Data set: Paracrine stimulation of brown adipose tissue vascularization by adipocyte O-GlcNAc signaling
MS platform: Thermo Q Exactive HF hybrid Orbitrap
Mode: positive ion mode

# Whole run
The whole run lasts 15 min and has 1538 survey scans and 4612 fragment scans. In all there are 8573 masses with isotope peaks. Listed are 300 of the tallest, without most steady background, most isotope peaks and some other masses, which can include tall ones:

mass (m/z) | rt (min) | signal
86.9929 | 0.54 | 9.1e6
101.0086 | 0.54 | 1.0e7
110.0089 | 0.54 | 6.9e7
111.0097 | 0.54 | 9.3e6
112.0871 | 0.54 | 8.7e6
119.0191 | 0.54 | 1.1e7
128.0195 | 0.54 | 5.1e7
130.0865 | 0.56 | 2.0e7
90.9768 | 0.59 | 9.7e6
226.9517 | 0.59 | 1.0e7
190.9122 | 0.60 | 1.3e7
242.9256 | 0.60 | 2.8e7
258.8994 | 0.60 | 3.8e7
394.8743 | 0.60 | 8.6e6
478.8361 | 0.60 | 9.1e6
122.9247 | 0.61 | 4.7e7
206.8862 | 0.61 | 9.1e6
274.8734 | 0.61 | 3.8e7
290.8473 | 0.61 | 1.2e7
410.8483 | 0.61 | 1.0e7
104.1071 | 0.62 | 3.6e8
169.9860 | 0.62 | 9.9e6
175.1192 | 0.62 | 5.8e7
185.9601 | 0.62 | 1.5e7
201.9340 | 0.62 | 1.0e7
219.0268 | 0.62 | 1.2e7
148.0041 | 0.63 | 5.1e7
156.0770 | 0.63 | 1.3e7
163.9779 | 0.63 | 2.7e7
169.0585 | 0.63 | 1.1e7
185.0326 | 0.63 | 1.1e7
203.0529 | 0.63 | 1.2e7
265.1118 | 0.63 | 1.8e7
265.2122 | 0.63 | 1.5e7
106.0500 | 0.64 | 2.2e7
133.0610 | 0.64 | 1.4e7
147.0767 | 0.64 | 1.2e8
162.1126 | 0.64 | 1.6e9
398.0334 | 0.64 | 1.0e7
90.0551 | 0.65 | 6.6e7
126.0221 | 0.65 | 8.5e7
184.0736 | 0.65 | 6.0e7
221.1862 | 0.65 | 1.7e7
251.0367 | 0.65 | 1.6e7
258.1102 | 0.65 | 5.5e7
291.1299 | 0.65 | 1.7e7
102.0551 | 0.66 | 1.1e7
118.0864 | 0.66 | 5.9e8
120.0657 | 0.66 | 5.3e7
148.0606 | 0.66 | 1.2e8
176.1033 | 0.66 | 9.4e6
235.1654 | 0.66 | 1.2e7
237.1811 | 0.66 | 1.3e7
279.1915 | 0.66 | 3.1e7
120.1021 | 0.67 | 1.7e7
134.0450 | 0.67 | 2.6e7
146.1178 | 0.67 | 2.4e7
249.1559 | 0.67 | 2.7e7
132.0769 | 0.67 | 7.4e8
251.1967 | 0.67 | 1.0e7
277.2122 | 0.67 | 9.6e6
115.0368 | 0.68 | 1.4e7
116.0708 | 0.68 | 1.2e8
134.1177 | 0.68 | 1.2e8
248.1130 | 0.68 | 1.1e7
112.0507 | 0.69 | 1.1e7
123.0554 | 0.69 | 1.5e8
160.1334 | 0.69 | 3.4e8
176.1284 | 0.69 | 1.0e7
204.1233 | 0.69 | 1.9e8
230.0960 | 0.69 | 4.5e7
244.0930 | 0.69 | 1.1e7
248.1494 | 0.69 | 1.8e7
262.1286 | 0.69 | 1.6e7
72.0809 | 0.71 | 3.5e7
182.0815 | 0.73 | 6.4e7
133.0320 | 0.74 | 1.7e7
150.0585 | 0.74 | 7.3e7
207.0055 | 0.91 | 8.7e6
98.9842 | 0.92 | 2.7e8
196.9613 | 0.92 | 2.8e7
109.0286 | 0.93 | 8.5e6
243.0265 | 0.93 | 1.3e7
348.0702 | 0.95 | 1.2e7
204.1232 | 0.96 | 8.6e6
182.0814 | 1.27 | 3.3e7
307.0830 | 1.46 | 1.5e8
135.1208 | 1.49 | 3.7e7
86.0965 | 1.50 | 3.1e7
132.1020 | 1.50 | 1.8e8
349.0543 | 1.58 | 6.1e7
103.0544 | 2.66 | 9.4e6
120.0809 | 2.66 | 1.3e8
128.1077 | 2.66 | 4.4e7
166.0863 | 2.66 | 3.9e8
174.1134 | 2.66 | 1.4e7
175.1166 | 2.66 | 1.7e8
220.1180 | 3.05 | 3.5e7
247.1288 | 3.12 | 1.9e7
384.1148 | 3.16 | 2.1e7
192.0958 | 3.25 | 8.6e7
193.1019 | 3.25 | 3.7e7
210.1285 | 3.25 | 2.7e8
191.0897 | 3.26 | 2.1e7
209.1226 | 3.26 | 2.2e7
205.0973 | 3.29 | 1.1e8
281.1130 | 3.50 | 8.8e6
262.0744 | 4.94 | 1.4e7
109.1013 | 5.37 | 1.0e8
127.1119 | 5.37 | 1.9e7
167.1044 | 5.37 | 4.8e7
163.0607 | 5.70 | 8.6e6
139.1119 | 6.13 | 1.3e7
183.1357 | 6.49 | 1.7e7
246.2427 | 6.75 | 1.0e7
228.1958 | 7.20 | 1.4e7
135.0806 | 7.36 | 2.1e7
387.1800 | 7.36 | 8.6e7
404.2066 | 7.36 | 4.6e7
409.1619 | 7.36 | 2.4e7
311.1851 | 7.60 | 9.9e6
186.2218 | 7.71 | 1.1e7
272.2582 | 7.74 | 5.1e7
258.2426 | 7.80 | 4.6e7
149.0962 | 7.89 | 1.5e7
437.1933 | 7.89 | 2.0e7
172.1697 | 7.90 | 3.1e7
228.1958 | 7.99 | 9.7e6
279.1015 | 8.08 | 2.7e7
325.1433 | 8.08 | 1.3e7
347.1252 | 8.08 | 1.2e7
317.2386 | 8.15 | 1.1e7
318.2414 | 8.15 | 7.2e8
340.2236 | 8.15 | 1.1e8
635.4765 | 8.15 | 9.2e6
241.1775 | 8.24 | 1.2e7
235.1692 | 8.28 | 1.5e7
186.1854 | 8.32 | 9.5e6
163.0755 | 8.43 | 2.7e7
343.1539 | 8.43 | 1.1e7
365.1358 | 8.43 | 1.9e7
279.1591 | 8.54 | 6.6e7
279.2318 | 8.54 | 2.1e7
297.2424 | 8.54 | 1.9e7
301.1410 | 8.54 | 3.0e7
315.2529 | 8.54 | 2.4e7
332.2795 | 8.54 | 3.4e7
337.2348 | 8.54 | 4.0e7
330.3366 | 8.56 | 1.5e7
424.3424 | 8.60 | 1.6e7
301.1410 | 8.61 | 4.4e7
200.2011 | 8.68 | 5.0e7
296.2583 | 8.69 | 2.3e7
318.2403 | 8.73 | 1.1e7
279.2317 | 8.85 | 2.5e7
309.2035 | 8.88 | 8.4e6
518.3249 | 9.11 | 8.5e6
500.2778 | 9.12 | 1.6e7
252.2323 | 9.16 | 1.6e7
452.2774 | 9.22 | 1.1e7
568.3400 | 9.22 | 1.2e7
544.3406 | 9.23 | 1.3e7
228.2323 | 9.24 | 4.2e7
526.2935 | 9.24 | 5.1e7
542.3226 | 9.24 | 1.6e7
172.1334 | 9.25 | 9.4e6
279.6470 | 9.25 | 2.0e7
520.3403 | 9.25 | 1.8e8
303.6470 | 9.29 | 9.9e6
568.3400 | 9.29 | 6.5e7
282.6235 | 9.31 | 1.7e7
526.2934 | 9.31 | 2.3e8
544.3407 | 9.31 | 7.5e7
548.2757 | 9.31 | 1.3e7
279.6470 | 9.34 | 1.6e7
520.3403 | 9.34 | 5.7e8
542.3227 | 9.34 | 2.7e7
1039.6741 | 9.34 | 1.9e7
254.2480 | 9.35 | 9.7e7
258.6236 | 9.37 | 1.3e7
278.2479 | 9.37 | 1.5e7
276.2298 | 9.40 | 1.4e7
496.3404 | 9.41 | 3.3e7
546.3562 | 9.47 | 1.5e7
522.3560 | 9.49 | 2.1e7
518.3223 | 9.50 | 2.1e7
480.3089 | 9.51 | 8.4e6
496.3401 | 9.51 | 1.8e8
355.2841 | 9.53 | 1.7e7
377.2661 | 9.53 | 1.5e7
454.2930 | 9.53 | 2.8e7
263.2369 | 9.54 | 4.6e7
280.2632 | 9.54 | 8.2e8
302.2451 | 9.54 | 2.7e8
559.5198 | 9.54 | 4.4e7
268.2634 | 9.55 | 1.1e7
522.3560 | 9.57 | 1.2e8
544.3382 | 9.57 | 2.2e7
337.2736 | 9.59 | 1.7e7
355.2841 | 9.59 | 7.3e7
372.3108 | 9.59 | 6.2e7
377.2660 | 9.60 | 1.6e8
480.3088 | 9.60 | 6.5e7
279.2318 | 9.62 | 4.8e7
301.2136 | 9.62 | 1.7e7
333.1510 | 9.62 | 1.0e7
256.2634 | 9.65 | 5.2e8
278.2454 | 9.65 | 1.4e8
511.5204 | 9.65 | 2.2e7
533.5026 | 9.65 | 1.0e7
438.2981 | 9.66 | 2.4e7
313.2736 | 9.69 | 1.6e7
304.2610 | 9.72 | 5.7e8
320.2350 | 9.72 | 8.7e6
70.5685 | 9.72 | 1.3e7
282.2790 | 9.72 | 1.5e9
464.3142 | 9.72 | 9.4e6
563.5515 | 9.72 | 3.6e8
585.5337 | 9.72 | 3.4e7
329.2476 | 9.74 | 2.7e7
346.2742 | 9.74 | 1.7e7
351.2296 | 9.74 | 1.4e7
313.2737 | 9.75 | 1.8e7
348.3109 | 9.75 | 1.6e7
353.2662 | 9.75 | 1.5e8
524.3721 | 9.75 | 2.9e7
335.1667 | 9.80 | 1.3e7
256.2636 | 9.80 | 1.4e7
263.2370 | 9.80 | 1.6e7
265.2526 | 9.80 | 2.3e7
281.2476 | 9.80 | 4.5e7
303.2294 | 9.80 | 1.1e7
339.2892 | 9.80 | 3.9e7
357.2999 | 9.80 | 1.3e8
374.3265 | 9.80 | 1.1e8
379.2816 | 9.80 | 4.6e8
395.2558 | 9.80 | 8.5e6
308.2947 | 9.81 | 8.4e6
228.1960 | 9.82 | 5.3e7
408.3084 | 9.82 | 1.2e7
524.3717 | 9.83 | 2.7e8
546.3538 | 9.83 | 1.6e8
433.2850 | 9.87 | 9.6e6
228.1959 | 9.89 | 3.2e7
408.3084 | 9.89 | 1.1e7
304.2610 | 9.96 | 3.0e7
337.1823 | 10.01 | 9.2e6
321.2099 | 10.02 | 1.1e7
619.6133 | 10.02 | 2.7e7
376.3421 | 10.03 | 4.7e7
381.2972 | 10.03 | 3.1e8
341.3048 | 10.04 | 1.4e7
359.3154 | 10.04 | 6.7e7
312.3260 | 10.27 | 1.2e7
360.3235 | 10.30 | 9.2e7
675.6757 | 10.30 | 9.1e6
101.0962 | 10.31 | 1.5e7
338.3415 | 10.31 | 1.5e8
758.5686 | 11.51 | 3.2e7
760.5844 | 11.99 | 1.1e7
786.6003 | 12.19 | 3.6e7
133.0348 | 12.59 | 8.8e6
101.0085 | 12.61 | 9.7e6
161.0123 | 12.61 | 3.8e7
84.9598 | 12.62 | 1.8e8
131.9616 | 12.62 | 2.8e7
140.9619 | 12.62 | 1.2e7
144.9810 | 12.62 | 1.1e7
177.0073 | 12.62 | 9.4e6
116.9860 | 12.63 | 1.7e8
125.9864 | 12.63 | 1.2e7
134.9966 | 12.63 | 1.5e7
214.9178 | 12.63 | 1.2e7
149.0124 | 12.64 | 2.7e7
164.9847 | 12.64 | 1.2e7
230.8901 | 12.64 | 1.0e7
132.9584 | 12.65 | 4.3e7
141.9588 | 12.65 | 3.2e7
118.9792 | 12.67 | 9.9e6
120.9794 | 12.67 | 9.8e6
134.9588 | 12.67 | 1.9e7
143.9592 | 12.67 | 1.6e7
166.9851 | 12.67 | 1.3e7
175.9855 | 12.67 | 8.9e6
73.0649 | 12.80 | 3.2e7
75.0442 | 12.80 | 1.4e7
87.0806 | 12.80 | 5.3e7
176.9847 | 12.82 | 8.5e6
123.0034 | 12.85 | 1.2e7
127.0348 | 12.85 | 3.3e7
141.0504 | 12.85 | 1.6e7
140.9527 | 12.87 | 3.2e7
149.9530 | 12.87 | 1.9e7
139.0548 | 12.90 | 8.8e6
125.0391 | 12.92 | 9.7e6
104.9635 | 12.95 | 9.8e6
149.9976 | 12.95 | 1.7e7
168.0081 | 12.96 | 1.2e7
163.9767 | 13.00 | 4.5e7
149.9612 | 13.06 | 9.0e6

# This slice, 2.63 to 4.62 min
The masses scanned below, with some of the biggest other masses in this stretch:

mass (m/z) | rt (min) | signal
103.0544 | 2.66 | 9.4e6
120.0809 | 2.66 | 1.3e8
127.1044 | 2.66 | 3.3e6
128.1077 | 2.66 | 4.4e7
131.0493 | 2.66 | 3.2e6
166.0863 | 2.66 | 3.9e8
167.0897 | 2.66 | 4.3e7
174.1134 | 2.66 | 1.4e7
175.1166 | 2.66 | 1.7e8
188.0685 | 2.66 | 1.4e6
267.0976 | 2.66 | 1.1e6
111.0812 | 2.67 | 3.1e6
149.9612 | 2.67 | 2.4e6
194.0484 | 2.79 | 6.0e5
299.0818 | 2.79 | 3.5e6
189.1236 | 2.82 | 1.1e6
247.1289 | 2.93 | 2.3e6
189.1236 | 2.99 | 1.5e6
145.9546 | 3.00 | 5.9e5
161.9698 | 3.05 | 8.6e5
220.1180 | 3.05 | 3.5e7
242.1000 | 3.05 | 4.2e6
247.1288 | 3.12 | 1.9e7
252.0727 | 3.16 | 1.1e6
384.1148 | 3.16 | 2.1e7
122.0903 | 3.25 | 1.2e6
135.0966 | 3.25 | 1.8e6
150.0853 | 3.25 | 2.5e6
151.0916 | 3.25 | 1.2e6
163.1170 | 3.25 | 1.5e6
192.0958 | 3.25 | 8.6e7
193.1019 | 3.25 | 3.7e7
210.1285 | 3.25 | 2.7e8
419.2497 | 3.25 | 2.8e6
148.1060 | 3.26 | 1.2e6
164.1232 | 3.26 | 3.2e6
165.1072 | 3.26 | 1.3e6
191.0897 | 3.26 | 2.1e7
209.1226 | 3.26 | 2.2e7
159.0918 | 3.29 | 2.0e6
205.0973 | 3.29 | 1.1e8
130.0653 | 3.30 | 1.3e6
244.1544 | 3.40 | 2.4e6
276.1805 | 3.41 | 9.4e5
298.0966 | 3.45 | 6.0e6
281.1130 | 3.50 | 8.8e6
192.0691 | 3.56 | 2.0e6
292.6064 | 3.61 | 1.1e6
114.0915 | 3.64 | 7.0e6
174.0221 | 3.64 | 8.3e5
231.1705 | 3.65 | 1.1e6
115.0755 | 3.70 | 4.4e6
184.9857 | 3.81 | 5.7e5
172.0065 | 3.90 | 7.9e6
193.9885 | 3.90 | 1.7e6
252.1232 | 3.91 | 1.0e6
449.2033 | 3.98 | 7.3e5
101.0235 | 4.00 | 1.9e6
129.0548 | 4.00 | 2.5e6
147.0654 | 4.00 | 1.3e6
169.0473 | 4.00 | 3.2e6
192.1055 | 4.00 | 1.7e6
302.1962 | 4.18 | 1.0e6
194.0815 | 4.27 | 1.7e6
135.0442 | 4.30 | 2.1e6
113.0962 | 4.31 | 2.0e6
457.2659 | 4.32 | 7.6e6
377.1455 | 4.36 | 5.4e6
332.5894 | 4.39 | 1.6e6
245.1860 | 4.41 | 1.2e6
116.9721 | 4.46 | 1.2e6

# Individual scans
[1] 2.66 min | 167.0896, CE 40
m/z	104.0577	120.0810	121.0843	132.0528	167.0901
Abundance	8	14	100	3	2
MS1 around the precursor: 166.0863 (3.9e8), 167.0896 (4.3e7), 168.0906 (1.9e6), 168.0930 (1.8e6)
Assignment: The ion is C9H12NO2+. What was isolated is the M+1 isotope of that ion.

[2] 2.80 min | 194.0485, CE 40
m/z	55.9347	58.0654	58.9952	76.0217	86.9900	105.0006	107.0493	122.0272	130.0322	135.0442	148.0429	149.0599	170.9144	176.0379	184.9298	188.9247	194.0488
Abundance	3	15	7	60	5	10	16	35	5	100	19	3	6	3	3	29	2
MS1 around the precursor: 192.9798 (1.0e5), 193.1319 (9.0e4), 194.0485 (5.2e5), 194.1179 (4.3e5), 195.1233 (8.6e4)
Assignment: Best ion formula, uncertain: C6H12NO4S+. The spectrum may be mixed.

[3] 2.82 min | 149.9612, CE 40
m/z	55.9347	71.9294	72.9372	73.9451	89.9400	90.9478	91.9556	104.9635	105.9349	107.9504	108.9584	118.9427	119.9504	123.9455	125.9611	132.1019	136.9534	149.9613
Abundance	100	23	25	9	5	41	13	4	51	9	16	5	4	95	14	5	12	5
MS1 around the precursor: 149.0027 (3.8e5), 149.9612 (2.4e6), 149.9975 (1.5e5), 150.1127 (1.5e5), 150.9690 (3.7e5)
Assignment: Reads as inorganic or metal-containing ion.

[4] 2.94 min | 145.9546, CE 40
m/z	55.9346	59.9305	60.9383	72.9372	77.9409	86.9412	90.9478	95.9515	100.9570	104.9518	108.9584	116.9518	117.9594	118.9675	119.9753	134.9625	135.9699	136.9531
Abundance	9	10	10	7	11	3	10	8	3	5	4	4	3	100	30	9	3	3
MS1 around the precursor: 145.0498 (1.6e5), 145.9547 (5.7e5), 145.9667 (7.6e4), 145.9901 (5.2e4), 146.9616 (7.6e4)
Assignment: Reads as inorganic or metal-containing ion.

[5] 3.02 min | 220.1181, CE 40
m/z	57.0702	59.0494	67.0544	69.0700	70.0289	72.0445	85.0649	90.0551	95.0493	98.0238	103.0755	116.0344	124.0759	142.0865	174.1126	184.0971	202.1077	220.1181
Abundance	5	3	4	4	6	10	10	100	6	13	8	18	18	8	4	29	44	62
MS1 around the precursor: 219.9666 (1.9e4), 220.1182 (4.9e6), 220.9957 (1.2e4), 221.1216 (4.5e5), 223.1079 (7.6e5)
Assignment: Neutral formula C9H17NO5 ([M+H]+); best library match pantothenic acid, SMILES CC(C)(CO)C(O)C(=O)NCCC(=O)O.
Peaks:
- 57.0702 = C4H9+
- 59.0494 = C3H7O+
- 67.0544 = C5H7+
- 69.0700 = C5H9+
- 70.0289 = C3H4NO+
- 72.0445 = C3H6NO+
- 85.0649 = C5H9O+
- 90.0551 = C3H8NO2+
- 95.0493 = C6H7O+
- 98.0238 = C4H4NO2+
- 103.0755 = C5H11O2+ (piece *C(O)C(C)(C)CO)
- 116.0344 = C4H6NO3+ (piece *C(=O)NCCC(=O)O)
- 124.0759 = C7H10NO+
- 142.0865 = C7H12NO2+ (loss of C2H6O3)
- 174.1126 = C8H16NO3+ (loss of CH2O2)
- 184.0971 = C9H14NO3+ (loss of 2 H2O)
- 202.1077 = C9H16NO4+ (loss of H2O)
- 220.1181 = precursor

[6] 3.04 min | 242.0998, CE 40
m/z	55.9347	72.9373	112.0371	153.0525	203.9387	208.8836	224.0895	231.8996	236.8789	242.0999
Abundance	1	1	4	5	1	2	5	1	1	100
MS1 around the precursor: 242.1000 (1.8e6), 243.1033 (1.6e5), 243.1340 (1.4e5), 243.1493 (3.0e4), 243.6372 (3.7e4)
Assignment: Elutes with scan 5, and together they fit one molecule, C9H17NO5, as [M+H]+ there and [M+Na]+ here. Tentatively pantothenic acid, CC(C)(CO)C(O)C(=O)NCCC(=O)O (C9H17NO5, [M+Na]+).
Structure candidates for C9H17NO5 [M+Na]+, most likely first:
- pantothenic acid, CC(C)(CO)C(O)C(=O)NCCC(=O)O 0.68
- CC(C)(CO)C(O)C(=O)OCCC(N)=O 0.04
- not listed 0.28
Peaks:
- 112.0371 = C3H7NNaO2+
- 153.0525 = C6H10NaO3+ (loss of C3H7NO2)
- 224.0895 = C9H15NNaO4+ (loss of H2O)
- 242.0999 = precursor

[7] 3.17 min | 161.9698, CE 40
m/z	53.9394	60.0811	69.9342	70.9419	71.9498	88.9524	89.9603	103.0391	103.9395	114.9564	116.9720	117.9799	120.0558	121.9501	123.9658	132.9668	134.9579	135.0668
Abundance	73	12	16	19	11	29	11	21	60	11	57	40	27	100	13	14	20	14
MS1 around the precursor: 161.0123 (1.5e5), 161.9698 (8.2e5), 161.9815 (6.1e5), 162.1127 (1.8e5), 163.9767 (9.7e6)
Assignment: Reads as inorganic or metal-containing ion. The spectrum may be mixed.

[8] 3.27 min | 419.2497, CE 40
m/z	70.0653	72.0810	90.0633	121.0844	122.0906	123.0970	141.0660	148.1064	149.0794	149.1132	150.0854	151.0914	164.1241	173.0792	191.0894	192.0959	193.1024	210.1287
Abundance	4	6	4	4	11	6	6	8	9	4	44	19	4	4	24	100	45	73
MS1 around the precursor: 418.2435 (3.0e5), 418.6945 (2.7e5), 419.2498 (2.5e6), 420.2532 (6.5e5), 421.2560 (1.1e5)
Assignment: Possibly a dimer of the ion at 210.1287. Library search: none. No confident formula.

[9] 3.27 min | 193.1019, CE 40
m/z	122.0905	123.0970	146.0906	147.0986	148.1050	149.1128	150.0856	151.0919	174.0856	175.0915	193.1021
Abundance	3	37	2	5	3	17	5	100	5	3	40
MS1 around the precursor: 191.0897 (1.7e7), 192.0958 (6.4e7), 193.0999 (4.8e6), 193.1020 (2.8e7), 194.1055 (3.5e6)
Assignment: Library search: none. No confident formula. Neutral losses: C2H2O to 151.0919, CO2 to 149.1128.

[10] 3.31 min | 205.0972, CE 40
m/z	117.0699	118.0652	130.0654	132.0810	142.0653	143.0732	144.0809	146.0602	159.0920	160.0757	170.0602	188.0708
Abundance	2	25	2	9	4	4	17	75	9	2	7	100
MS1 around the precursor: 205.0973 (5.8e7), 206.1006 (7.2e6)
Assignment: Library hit: Tryptophan; C11H12N2O2; [M+H]+; NC(Cc1c[nH]c2ccccc12)C(=O)O. Alternative with the same formula: O=C(O)CNCc1c[nH]c2ccccc12. Compound class: Organoheterocyclic compounds / Indoles and derivatives.
Peaks:
- 117.0699 = C9H9+ (loss of C2H4N2O2)
- 118.0652 = C8H8N+ (loss of C3H5NO2)
- 130.0654 = C9H8N+ (loss of C2H5NO2)
- 132.0810 = C9H10N+ (loss of C2H3NO2)
- 142.0653 = C10H8N+ (loss of CH5NO2)
- 144.0809 = C10H10N+ (loss of CH3NO2)
- 146.0602 = C9H8NO+ (loss of C2H5NO)
- 159.0920 = C10H11N2+ (loss of CH2O2)
- 160.0757 = C10H10NO+ (loss of CH3NO)
- 170.0602 = C11H8NO+ (loss of H2O + NH3)
- 188.0708 = C11H10NO2+ (loss of NH3)

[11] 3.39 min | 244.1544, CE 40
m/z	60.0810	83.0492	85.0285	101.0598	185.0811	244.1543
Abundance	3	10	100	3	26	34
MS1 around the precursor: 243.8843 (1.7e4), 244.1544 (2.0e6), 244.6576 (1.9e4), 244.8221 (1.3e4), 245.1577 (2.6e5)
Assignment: CAR 5:1, C12H22NO4, [M]+ (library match). Double-bond position and branching are not determined. Belongs to acylcarnitine.
Peaks:
- 60.0810 = C3H10N+
- 83.0492 = C5H7O+
- 85.0285 = C4H5O2+
- 101.0598 = C5H9O2+
- 185.0811 = C9H13O4+ (loss of C3H9N)
- 244.1543 = precursor

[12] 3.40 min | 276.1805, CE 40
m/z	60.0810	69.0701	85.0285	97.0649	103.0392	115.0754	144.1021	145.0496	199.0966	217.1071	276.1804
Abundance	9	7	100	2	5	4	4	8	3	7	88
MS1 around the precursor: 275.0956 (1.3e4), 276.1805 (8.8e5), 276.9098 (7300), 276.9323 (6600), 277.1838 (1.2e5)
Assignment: CAR 6:0;O, C13H25NO5, [M+H]+; acylcarnitine by its class-specific fragments. Only the carbons, unsaturation and extra oxygens of the chain are known.
Peaks:
- 60.0810 = C3H10N+
- 69.0701 = C5H9+
- 85.0285 = C4H5O2+
- 103.0392 = C4H7O3+
- 145.0496 = C6H9O4+
- 217.1071 = C10H17O5+ (loss of C3H9N)
- 276.1804 = precursor

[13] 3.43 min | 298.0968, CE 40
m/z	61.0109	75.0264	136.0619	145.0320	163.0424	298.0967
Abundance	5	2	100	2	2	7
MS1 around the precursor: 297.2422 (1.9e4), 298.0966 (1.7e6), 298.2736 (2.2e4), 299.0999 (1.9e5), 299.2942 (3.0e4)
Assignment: [M+H]+, C11H15N5O3S, CSCC1OC(n2cnc3c(N)ncnc32)C(O)C1O, 5'-methylthioadenosine [level 2]. (5-deoxyribonucleosides).
Peaks:
- 61.0109 = C2H5S+
- 75.0264 = C3H7S+
- 136.0619 = C5H6N5+ protonated adenine
- 145.0320 = C6H9O2S+
- 163.0424 = C6H11O3S+ (piece *C1OC(CSC)C(O)C1O)
- 298.0967 = precursor

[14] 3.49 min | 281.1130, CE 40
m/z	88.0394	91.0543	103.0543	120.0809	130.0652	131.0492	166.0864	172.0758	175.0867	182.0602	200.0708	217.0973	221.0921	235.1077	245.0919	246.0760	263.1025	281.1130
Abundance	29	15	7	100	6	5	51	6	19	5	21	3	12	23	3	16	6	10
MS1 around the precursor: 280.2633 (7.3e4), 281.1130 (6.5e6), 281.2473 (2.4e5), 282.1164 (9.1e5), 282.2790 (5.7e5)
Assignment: Neutral formula C13H16N2O5 ([M+H]+); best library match Asp-Phe, SMILES NC(CC(=O)O)C(=O)NC(Cc1ccccc1)C(=O)O. Class: Organic acids and derivatives > Carboxylic acids and derivatives.
Peaks:
- 88.0394 = C3H6NO2+
- 91.0543 = C7H7+ benzyl/tropylium
- 103.0543 = C8H7+
- 120.0809 = C8H10N+ phenylalanine immonium
- 130.0652 = C9H8N+
- 131.0492 = C9H7O+
- 166.0864 = C9H12NO2+ (piece *NC(Cc1ccccc1)C(=O)O)
- 172.0758 = C11H10NO+
- 175.0867 = C10H11N2O+
- 182.0602 = C12H8NO+
- 200.0708 = C12H10NO2+
- 217.0973 = C12H13N2O2+ (loss of CH2O2 + H2O)
- 221.0921 = C11H13N2O3+ (piece *C(N)C(=O)NC(Cc1ccccc1)C(=O)O)
- 235.1077 = C12H15N2O3+ (loss of CH2O2)
- 245.0919 = C13H13N2O3+ (loss of 2 H2O)
- 246.0760 = C13H12NO4+ (loss of H2O + NH3)
- 263.1025 = C13H15N2O4+ (loss of H2O)
- 281.1130 = precursor

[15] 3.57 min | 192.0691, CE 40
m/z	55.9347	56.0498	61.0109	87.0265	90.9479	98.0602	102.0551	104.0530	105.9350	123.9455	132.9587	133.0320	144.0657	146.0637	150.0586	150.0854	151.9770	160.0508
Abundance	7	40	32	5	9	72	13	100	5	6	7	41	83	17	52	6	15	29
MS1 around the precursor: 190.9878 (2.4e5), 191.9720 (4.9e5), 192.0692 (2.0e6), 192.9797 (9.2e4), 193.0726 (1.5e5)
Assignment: [M+H]+ of N-acetyl-dl-methionine (C7H13NO3S); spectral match. C(CC(NC(C)=O)C(=O)O)SC The isomer CCCC(=O)NC(CS)C(=O)O fits about as well. Compound class: Organic acids and derivatives / Carboxylic acids and derivatives.
Peaks:
- 56.0498 = C3H6N+
- 61.0109 = C2H5S+
- 87.0265 = C4H7S+
- 98.0602 = C5H8NO+ (loss of C2H6O2S)
- 102.0551 = C4H8NO2+ (loss of C3H6OS)
- 104.0530 = C4H10NS+ (loss of C3H4O3)
- 133.0320 = C5H9O2S+ (loss of C2H5NO)
- 144.0657 = C6H10NO3+ (loss of CH4S)
- 146.0637 = C6H12NOS+ (loss of CH2O2)
- 150.0586 = C5H12NO2S+ (loss of C2H2O)

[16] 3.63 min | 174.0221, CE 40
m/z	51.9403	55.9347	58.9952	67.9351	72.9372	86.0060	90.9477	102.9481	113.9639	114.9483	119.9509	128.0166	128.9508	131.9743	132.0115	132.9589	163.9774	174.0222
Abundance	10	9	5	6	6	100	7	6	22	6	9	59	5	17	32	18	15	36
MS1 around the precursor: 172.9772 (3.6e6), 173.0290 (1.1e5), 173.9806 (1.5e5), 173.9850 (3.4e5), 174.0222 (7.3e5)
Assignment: The ion is C6H8NO3S+.
Structure candidates for C6H7NO3S [M+H]+, most likely first:
- CC(=O)C1=NC(C(=O)O)CS1 (in silico) 0.13
- 7-oxo-4-thia-1-azabicyclo[3.2.0]heptane-2-carboxylic acid, O=C(O)C1CSC2CC(=O)N21 0.09
- 7-oxo-3-thia-1-azabicyclo[3.2.0]heptane-2-carboxylic acid, O=C(O)C1SCC2CC(=O)N21 0.06
- not listed 0.72
Peaks:
- 58.9952 = C2H3S+
- 86.0060 = C3H4NS+ (loss of C3H4O3)
- 113.9639 = C3NO2S+ (loss of C3H8O)
- 128.0166 = C5H6NOS+ (loss of CH2O2)
- 131.9743 = C3H2NO3S+ (loss of C3H6)
- 132.0115 = C4H6NO2S+ (loss of C2H2O)
- 174.0222 = precursor

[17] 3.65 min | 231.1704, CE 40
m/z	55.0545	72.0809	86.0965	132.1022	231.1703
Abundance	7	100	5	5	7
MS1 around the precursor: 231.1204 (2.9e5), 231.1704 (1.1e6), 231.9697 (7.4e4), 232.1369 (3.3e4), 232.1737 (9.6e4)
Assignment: Likely formula C11H22N2O3 ([M+H]+, ion C11H23N2O3+). Class: Carboxylic acids and derivatives.
Structure candidates for C11H22N2O3 [M+H]+, most likely first:
- Valylleucine, CC(C)CC(NC(=O)C(N)C(C)C)C(=O)O 0.08
- ValylIsoleucine, CCC(C)C(NC(=O)C(N)C(C)C)C(=O)O 0.05
- not listed 0.87
Peaks:
- 55.0545 = C4H7+
- 72.0809 = C4H10N+
- 86.0965 = C5H12N+
- 132.1022 = C6H14NO2+ (loss of C5H9NO)
- 231.1703 = precursor

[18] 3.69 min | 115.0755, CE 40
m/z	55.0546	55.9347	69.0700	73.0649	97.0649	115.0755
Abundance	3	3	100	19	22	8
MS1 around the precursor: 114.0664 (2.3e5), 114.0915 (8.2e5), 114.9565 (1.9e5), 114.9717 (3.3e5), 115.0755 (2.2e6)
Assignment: Likely formula C6H10O2 ([M+H]+, ion C6H11O2+). Class: Lactones.
Peaks:
- 69.0700 = C5H9+ (loss of CH2O2)
- 73.0649 = C4H9O+ (loss of C2H2O)
- 97.0649 = C6H9O+ (loss of H2O)
- 115.0755 = precursor

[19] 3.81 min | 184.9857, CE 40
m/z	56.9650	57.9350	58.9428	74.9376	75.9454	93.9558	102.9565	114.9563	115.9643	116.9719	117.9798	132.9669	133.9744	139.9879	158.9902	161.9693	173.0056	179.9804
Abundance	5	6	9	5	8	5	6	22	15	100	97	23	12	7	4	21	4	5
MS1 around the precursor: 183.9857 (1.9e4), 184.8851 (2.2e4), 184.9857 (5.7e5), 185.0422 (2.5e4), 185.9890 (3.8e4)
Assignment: Reads as inorganic or metal-containing ion.

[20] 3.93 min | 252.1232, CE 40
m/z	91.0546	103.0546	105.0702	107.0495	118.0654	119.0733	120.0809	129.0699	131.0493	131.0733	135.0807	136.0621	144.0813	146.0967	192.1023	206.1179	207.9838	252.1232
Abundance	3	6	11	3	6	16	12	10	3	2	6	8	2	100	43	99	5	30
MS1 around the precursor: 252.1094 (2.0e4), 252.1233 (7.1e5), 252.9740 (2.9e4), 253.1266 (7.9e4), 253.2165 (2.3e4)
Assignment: Likely formula C13H17NO4 ([M+H]+, ion C13H18NO4+). Class: Carboxylic acids and derivatives.
Structure candidates for C13H17NO4 [M+H]+, most likely first:
- COC(=O)C(C)NC(Cc1ccccc1)C(=O)O (in silico) 0.10
- 1-methyl hydrogen 3-phenyl-2(s),2'(s)-iminodipropionate, COC(=O)C(Cc1ccccc1)NC(C)C(=O)O 0.08
- CC(CC(=O)O)NC(Cc1ccccc1)C(=O)O (in silico) 0.04
- not listed 0.78
Peaks:
- 103.0546 = C8H7+
- 105.0702 = C8H9+
- 118.0654 = C8H8N+
- 119.0733 = C8H9N+•
- 120.0809 = C8H10N+
- 129.0699 = C10H9+
- 135.0807 = C9H11O+
- 146.0967 = C10H12N+
- 192.1023 = C11H14NO2+ (loss of C2H4O2)
- 206.1179 = C12H16NO2+ (loss of CH2O2)
- 252.1232 = precursor

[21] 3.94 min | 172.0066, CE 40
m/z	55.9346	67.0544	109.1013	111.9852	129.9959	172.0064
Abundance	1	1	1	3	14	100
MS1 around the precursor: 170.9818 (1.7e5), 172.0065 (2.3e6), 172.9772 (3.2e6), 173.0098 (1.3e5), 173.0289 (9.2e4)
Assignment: Best ion formula, uncertain: C6H6NO3S+.
Peaks:
- 111.9852 = C4H2NOS+ (loss of C2H4O2)
- 129.9959 = C4H4NO2S+ (loss of C2H2O)
- 172.0064 = precursor

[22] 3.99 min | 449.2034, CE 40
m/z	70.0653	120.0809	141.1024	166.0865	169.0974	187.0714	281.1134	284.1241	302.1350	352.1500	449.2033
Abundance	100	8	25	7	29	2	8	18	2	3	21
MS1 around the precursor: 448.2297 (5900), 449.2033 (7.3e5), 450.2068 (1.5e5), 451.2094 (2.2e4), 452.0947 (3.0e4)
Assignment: Likely formula C21H28N4O7 ([M+H]+, ion C21H29N4O7+).
Structure candidates for C21H28N4O7 [M+H]+, most likely first:
- CC(NC(=O)C1CCCN1)C(=O)NC(CC(=O)O)C(=O)NC(Cc1ccccc1)C(=O)O (in silico) 0.15
- CC(N)C(=O)N1CCCC1C(=O)NC(CC(=O)O)C(=O)NC(Cc1ccccc1)C(=O)O (in silico) 0.09
- not listed 0.76
Peaks:
- 70.0653 = C4H8N+
- 120.0809 = C8H10N+
- 141.1024 = C7H13N2O+
- 166.0865 = C9H12NO2+
- 169.0974 = C8H13N2O2+
- 281.1134 = C13H17N2O5+
- 284.1241 = C12H18N3O5+
- 449.2033 = precursor

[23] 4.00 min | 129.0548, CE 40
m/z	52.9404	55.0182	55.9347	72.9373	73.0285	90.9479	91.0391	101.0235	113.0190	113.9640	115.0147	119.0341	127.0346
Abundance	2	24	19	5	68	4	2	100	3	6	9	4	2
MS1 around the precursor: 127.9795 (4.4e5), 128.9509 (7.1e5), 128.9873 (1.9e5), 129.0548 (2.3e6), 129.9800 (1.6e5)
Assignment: The ion is C6H9O3+.
Peaks:
- 55.0182 = C3H3O+ (loss of C3H6O2)
- 73.0285 = C3H5O2+ (loss of C3H4O)
- 101.0235 = C4H5O3+ (loss of C2H4)

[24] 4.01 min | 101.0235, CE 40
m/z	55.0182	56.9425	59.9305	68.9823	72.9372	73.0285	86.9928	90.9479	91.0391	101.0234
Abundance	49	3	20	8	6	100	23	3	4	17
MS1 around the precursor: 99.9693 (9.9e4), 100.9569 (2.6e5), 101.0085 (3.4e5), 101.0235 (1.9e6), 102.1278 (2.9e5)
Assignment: The ion is C4H5O3+. May be an in-source fragment.
Peaks:
- 55.0182 = C3H3O+ (loss of CH2O2)
- 73.0285 = C3H5O2+ (loss of CO)
- 101.0234 = precursor

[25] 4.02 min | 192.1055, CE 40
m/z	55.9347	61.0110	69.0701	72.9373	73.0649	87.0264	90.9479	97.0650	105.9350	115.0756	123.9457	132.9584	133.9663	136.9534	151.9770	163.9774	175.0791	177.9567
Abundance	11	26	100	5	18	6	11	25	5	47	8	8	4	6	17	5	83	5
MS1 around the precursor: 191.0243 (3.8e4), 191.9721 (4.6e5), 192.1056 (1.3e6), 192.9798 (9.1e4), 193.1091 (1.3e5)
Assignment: The ion is C8H18NO2S+.
Peaks:
- 61.0110 = C2H5S+
- 69.0701 = C5H9+
- 73.0649 = C4H9O+
- 87.0264 = C4H7S+
- 97.0650 = C6H9O+
- 115.0756 = C6H11O2+ (loss of C2H7NS)
- 175.0791 = C8H15O2S+ (loss of NH3)

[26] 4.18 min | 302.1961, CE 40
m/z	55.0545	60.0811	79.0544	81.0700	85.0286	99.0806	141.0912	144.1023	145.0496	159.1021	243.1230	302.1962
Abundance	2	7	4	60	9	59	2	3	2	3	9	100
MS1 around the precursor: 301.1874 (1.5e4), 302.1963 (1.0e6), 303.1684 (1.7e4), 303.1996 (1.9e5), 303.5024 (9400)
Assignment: Likely formula C15H27NO5 ([M+H]+, ion C15H28NO5+).
Structure candidates for C15H27NO5 [M+H]+, most likely first:
- CC1CCCC(CC(=O)OC(CC(=O)[O-])C[N+](C)(C)C)O1 (in silico) 0.12
- CCC1CCC(CC(=O)OC(CC(=O)[O-])C[N+](C)(C)C)O1 (in silico) 0.03
- not listed 0.85
Peaks:
- 60.0811 = C3H10N+
- 79.0544 = C6H7+
- 81.0700 = C6H9+
- 85.0286 = C4H5O2+
- 99.0806 = C6H11O+
- 144.1023 = C7H14NO2+
- 159.1021 = C8H15O3+
- 243.1230 = C12H19O5+ (loss of C3H9N)
- 302.1962 = precursor

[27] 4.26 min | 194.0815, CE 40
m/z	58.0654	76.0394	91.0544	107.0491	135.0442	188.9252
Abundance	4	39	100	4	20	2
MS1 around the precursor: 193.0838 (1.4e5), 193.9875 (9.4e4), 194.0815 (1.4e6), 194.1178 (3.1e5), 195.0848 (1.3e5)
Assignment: Best structure, with high confidence: Phenylacetylglycine, O=C(O)CNC(=O)Cc1ccccc1 (C10H11NO3, [M+H]+). Class: Carboxylic acids and derivatives.
Structure candidates for C10H11NO3 [M+H]+, most likely first:
- Phenylacetylglycine, O=C(O)CNC(=O)Cc1ccccc1 0.93
- not listed 0.07
Peaks:
- 76.0394 = C2H6NO2+
- 91.0544 = C7H7+ benzyl/tropylium
- 135.0442 = C8H7O2+ (loss of C2H5NO)

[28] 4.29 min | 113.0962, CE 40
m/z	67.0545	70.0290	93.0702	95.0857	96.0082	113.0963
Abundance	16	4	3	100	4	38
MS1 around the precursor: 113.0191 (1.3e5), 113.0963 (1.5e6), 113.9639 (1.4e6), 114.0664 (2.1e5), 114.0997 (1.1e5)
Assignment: Likely formula C7H12O ([M+H]+, ion C7H13O+). Class: Organooxygen compounds.
Structure candidates for C7H12O [M+H]+, most likely first:
- 2-methylcyclohexanone, CC1CCCCC1=O 0.50
- not listed 0.50
Peaks:
- 67.0545 = C5H7+ (loss of C2H6O)
- 95.0857 = C7H11+ (loss of H2O)
- 113.0963 = precursor

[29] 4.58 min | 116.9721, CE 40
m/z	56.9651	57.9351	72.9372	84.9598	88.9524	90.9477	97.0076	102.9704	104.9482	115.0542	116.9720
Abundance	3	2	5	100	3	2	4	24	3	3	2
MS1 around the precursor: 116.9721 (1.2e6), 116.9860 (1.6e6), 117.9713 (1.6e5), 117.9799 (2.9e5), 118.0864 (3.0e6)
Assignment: Reads as inorganic or metal-containing ion. The spectrum may be mixed.

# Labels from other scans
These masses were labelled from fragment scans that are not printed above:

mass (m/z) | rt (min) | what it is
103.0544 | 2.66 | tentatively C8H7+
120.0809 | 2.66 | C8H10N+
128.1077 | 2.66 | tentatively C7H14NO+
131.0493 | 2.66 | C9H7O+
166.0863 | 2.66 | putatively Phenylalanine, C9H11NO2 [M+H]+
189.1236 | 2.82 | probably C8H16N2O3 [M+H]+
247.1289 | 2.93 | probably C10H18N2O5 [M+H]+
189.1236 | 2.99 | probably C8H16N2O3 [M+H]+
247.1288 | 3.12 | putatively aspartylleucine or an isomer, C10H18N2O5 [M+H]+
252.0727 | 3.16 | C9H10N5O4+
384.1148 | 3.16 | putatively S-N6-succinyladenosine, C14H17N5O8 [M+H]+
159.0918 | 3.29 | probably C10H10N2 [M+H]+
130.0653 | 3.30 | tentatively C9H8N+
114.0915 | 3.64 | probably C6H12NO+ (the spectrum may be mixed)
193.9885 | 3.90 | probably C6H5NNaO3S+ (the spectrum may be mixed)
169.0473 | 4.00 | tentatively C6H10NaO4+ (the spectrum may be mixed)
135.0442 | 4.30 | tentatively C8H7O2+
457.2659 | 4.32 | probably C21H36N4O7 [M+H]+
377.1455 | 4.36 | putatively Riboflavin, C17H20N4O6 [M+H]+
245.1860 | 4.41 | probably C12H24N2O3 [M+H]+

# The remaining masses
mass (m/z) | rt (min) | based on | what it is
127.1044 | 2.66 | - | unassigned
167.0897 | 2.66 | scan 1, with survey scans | probably an isotope peak of 166.0863
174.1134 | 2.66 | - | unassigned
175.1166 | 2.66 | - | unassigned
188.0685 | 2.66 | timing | probably [M+Na]+ of the molecule that gives 166.0863 (putatively Phenylalanine)
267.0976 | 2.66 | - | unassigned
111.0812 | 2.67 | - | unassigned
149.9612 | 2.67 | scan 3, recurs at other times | probably an inorganic or metal-containing ion (perhaps background, or a peak's tail)
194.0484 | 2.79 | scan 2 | tentatively C6H12NO4S+ (the spectrum may be mixed)
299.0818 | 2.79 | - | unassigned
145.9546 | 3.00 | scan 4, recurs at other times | probably an inorganic or metal-containing ion (perhaps background, or a peak's tail)
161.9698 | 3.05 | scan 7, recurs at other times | probably an inorganic or metal-containing ion (perhaps background, or a peak's tail)
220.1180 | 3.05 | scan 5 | putatively pantothenic acid, C9H17NO5 [M+H]+
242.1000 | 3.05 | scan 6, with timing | probably [M+Na]+ of the molecule that gives 220.1180 (putatively pantothenic acid)
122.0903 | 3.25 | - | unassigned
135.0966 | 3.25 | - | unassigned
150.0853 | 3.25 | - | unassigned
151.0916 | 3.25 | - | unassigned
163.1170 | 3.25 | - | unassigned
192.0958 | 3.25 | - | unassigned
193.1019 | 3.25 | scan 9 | unassigned
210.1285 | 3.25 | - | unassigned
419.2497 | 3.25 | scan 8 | unassigned
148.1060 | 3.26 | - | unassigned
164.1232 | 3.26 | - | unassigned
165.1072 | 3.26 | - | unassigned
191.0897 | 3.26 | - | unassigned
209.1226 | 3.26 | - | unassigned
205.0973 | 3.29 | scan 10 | putatively Tryptophan or an isomer, C11H12N2O2 [M+H]+
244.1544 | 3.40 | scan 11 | putatively CAR 5:1, C12H22NO4 [M]+
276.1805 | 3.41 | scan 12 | CAR 6:0;O, C13H25NO5 [M+H]+
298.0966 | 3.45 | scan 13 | putatively 5'-methylthioadenosine, C11H15N5O3S [M+H]+
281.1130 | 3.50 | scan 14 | putatively Asp-Phe, C13H16N2O5 [M+H]+
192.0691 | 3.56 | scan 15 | putatively N-acetyl-dl-methionine or an isomer, C7H13NO3S [M+H]+
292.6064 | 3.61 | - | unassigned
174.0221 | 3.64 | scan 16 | C6H8NO3S+
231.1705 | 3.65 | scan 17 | probably C11H22N2O3 [M+H]+
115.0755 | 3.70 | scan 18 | probably C6H10O2 [M+H]+
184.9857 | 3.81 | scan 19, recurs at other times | probably an inorganic or metal-containing ion (perhaps background, or a peak's tail)
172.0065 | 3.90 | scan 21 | tentatively C6H6NO3S+
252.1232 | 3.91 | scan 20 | probably C13H17NO4 [M+H]+
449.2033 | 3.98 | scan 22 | probably C21H28N4O7 [M+H]+
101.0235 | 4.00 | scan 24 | probably C4H5O3+
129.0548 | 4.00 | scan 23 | C6H9O3+
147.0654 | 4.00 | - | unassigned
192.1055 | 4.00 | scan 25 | C8H18NO2S+
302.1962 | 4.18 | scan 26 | probably C15H27NO5 [M+H]+
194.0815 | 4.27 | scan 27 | Phenylacetylglycine, C10H11NO3 [M+H]+
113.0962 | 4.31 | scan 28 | probably C7H12O [M+H]+
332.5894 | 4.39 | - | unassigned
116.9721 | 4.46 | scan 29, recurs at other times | probably an inorganic or metal-containing ion (perhaps background, or a peak's tail)

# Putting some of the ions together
- At 2.66 min, 2 masses probably come from one molecule, putatively Phenylalanine (C9H11NO2): 166.0863 [M+H]+ and 188.0685 [M+Na]+.
- At 3.05 min, 2 masses probably come from one molecule, putatively pantothenic acid (C9H17NO5): 220.1180 [M+H]+ and 242.1000 [M+Na]+.